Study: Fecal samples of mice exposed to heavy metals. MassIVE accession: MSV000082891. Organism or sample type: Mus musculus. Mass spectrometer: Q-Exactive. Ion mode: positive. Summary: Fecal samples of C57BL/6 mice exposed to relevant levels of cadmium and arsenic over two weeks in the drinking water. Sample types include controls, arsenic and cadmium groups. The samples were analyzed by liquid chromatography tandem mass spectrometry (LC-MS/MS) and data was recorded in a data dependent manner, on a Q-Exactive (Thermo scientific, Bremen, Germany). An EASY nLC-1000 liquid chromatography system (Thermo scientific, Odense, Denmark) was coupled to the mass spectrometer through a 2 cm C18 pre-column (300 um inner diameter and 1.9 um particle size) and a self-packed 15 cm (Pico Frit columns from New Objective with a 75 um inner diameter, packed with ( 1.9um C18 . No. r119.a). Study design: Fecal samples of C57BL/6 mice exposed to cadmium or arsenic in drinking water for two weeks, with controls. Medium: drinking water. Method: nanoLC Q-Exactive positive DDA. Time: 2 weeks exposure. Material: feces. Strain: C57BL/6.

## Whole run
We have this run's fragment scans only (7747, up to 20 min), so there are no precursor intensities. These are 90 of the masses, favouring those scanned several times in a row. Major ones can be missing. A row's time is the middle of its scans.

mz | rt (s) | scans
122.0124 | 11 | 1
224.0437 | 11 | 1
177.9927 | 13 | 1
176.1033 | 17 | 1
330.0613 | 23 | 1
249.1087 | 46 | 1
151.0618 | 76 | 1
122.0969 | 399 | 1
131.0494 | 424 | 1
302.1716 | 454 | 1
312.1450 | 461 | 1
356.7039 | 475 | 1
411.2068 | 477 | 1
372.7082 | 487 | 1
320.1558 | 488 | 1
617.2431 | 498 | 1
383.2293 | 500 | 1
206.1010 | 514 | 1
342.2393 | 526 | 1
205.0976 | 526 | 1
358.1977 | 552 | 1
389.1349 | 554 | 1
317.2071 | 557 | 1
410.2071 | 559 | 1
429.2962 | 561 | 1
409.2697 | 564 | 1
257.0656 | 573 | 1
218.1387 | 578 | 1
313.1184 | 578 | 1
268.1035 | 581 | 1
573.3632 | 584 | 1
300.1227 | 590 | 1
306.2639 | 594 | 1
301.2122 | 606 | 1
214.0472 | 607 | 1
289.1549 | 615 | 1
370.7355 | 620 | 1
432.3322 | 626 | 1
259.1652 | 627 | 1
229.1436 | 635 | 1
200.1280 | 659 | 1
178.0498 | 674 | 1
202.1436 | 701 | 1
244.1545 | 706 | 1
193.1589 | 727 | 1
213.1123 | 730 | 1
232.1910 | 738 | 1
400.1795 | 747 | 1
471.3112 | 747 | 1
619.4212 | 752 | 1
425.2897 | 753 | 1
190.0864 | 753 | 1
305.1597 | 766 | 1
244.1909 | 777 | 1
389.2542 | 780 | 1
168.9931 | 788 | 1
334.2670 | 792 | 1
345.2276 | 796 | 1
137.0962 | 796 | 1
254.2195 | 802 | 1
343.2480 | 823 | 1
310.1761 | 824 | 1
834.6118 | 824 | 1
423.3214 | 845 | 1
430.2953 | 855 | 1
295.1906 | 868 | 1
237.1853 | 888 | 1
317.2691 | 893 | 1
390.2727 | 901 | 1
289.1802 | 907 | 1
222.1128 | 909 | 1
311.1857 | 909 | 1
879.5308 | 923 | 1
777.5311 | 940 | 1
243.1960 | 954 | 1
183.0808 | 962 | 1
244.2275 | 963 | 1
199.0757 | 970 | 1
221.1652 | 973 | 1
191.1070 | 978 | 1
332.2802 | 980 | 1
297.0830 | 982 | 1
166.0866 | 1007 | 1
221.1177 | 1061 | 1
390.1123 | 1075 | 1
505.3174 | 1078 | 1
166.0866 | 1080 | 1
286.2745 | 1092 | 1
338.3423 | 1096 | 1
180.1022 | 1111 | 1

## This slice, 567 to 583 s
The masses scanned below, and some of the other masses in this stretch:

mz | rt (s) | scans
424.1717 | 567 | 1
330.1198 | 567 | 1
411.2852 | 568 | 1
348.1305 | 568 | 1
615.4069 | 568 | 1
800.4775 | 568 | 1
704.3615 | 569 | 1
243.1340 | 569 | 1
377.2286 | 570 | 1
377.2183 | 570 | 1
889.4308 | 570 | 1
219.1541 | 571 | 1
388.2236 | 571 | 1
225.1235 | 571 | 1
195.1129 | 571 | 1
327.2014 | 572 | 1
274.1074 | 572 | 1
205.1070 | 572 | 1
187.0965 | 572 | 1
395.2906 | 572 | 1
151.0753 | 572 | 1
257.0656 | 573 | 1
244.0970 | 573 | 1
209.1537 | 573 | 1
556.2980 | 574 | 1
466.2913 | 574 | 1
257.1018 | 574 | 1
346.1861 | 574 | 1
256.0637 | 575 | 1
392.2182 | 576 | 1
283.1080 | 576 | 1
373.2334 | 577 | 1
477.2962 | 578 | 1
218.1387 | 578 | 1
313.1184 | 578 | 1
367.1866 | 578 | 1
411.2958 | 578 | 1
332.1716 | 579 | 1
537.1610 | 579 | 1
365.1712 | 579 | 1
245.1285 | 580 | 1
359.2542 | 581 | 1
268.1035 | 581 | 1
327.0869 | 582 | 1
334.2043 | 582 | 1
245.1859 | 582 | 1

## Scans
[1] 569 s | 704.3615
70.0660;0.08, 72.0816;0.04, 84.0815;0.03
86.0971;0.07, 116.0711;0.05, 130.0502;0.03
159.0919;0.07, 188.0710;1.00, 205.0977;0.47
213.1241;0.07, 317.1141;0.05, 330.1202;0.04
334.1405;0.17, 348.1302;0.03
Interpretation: By mass alone: 159.0919 C10H11N2+, 116.0711 C5H10NO2+, 86.0971 C5H12N+, 70.0660 C4H8N+. Tentative formulas, best first: C32H54N3O14+, score 0.15.

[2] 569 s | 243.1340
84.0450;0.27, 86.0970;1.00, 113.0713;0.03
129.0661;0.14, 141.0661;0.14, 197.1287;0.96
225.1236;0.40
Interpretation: Composition C11H19N2O4+; not identified further.

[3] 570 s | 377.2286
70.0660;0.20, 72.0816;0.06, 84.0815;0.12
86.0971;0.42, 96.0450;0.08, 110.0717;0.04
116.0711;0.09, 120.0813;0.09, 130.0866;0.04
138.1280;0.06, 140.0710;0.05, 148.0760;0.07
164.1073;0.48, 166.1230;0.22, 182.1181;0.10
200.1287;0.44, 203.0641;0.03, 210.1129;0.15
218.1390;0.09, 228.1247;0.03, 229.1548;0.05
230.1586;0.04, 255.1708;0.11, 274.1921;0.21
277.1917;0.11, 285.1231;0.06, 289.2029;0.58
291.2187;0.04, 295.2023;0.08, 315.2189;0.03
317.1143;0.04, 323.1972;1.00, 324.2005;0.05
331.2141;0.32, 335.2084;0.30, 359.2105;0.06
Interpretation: Precursor loses 3 H2O to 323.1972. Ion C17H33N2O7+, likely [M+H]+ of C17H32N2O7; structure open.

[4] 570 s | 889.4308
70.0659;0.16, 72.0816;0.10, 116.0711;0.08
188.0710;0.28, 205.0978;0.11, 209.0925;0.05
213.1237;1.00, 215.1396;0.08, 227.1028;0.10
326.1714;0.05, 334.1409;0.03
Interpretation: By mass alone: 116.0711 C5H10NO2+, 72.0816 C4H10N+, 70.0659 C4H8N+. Possible markers: 70.0659 (proline immonium).

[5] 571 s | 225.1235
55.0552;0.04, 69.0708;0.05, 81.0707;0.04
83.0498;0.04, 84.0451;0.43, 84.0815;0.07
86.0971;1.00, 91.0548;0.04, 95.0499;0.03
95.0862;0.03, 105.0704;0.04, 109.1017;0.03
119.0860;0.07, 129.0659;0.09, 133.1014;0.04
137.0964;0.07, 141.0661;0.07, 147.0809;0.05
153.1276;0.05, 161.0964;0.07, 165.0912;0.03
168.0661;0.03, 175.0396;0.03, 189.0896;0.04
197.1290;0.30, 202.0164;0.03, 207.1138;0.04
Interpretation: Composition C11H17N2O3+; not identified further.

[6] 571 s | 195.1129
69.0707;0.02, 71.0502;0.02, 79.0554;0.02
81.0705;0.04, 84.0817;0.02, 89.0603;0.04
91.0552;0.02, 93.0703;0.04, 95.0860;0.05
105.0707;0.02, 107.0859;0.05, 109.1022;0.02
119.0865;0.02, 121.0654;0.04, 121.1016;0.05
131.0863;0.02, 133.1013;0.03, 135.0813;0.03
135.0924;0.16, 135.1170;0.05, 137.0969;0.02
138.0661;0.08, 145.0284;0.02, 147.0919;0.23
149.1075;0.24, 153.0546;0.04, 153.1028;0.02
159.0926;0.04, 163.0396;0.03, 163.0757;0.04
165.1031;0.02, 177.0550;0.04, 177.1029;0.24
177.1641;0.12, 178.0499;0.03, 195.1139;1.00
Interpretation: Composition C10H15N2O2+; not identified further.

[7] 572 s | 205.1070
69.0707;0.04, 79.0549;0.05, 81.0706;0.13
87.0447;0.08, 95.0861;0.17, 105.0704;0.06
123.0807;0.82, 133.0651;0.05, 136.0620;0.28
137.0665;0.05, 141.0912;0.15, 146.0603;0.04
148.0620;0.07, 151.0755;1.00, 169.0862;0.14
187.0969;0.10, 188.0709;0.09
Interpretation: Ion C9H17O5+, likely [M+H]+ of C9H16O5; structure open.

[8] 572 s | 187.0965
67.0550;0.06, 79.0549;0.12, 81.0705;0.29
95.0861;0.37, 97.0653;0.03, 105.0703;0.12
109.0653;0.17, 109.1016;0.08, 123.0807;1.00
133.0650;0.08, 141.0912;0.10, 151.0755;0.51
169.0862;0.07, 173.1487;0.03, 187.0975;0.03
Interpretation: Elutes with scan 7, and the two masses fit one molecule, C9H16O5, as [M+H]+ there and [M+H-H2O]+ here. So this ion is probably C9H15O4+.

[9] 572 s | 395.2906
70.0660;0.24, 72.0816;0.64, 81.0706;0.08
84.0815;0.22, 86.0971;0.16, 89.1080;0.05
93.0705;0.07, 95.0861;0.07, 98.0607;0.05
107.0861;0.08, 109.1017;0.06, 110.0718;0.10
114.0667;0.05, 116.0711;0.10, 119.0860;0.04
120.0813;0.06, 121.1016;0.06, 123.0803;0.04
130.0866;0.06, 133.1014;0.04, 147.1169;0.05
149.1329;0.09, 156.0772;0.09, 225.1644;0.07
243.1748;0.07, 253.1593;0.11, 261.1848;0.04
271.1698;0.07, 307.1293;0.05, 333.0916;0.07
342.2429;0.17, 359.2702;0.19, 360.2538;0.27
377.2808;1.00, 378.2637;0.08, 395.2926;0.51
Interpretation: Ion C22H39N2O4+, likely [M+H]+ of C22H38N2O4; structure open.

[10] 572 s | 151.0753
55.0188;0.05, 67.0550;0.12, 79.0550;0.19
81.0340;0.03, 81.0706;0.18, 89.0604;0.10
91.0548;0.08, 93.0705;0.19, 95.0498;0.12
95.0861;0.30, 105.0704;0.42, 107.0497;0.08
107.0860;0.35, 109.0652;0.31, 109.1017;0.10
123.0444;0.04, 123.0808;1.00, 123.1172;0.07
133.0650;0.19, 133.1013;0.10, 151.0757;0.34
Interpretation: Composition C9H11O2+; not identified further.

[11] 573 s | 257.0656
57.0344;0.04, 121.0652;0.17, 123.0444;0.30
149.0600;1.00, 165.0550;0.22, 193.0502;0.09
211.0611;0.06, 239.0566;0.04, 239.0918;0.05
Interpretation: Ion C11H13O7+, likely [M+H]+ of C11H12O7; structure open.

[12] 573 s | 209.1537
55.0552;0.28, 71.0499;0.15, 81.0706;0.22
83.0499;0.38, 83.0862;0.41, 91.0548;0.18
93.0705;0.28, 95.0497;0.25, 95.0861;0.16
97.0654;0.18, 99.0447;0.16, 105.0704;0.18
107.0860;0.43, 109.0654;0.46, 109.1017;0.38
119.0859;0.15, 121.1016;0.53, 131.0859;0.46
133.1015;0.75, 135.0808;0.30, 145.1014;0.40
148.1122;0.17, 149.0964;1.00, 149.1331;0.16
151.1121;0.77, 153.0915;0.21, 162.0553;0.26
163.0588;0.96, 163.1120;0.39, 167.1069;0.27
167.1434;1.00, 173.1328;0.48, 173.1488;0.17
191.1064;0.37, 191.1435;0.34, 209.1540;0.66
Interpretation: Composition C13H21O2+; not identified further.

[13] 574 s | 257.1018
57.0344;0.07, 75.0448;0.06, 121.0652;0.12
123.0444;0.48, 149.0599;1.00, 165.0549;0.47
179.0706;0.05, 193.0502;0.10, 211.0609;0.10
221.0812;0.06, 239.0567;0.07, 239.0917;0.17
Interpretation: Ion C12H17O6+, likely [M+H]+ of C12H16O6; structure open.

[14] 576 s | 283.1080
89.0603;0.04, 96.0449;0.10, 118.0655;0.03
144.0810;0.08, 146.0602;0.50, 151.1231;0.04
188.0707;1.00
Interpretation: Composition C16H15N2O3+; not identified further.
Possible structures for C16H15N2O3 [M]+ (probability):
- O=C(O)C(Cc1c[nH]c2ccccc12)[n+]1cccc(O)c1 (in silico) 0.23
- other 0.77

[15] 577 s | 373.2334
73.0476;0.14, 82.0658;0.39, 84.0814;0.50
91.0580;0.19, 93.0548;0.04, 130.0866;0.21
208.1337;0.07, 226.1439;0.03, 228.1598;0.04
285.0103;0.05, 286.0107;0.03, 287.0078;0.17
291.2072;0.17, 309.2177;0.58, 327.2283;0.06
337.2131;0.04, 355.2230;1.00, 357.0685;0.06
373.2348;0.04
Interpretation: Ion C18H33N2O6+, likely [M+H]+ of C18H32N2O6; structure open.

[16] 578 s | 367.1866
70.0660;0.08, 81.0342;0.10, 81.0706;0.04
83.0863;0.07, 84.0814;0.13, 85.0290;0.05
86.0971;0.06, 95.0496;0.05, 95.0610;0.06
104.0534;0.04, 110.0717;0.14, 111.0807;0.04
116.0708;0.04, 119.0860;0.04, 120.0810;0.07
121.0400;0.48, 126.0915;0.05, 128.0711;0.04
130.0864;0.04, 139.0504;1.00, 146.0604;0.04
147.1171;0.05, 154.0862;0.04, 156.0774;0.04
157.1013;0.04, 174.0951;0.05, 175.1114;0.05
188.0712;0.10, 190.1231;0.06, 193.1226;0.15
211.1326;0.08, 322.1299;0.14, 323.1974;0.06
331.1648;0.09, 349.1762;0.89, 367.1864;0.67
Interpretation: Tentative composition C18H27N2O6+.

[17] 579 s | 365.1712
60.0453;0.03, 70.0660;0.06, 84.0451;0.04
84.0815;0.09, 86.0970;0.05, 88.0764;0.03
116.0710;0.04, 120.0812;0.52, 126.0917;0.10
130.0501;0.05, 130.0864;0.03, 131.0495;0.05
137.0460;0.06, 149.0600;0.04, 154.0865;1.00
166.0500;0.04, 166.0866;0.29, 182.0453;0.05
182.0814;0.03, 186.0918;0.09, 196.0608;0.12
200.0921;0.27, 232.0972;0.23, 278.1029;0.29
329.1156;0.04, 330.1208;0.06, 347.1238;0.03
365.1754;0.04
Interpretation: Ion C18H25N2O6+, likely [M+H]+ of C18H24N2O6; structure open. Likely class: Carboxylic acids and derivatives.
Possible structures for C18H24N2O6 [M+H]+ (probability):
- CC(C)C(=O)NC(CCC(=O)NC(Cc1ccccc1)C(=O)O)C(=O)O (in silico) 0.16
- CCCC(=O)NC(CCC(=O)NC(Cc1ccccc1)C(=O)O)C(=O)O (in silico) 0.06
- other 0.78

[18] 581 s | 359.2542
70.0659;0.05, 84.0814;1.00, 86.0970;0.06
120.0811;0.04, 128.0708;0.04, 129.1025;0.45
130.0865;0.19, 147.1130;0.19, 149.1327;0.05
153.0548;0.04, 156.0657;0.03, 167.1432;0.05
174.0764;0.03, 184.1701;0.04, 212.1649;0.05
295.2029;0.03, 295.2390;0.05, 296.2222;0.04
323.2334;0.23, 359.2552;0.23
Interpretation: Ion C18H35N2O5+, likely [M+H]+ of C18H34N2O5; structure open.
Possible structures for C18H34N2O5 [M+H]+ (probability):
- NCCCCC(NC(=O)CCCCCCCCCCC(=O)O)C(=O)O (in silico) 0.13
- other 0.87

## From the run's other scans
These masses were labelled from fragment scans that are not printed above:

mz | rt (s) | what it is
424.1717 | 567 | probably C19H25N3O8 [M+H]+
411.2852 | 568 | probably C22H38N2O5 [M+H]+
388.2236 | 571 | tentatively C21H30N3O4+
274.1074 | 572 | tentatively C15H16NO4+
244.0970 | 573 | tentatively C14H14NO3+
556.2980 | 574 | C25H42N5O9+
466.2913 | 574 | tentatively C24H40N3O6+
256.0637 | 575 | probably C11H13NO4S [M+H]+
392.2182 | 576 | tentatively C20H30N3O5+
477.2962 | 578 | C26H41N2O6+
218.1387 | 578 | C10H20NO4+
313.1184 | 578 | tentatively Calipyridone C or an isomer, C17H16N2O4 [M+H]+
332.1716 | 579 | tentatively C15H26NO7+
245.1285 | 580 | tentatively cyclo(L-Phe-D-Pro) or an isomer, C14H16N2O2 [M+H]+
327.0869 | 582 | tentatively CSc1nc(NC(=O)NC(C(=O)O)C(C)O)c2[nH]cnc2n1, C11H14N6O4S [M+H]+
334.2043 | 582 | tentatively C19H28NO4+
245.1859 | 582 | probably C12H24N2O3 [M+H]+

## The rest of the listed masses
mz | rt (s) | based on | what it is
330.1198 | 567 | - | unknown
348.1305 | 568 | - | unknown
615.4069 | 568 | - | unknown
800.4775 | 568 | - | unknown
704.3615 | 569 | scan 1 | unknown
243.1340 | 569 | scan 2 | C11H19N2O4+
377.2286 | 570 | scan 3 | probably C17H32N2O7 [M+H]+
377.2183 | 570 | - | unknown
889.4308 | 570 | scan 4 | unknown
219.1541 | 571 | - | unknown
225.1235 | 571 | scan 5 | C11H17N2O3+
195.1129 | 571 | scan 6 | C10H15N2O2+
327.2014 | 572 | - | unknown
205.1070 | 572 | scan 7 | probably C9H16O5 [M+H]+
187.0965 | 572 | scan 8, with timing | probably [M+H-H2O]+ of the molecule that gives 205.1070 (C9H16O5)
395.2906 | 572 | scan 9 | probably C22H38N2O4 [M+H]+
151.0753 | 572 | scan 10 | C9H11O2+
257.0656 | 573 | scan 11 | probably C11H12O7 [M+H]+
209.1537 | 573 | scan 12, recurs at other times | C13H21O2+ (perhaps background, or a peak's tail)
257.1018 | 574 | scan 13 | probably C12H16O6 [M+H]+
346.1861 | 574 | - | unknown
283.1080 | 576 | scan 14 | C16H15N2O3+
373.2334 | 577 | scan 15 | probably C18H32N2O6 [M+H]+
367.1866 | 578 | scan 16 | tentatively C18H27N2O6+
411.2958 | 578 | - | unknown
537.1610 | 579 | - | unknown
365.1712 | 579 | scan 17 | probably C18H24N2O6 [M+H]+
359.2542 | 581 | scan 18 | probably C18H34N2O5 [M+H]+
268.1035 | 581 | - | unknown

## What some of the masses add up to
- At 572 s, 2 masses probably come from one molecule, C9H16O5: 205.1070 [M+H]+ and 187.0965 [M+H-H2O]+.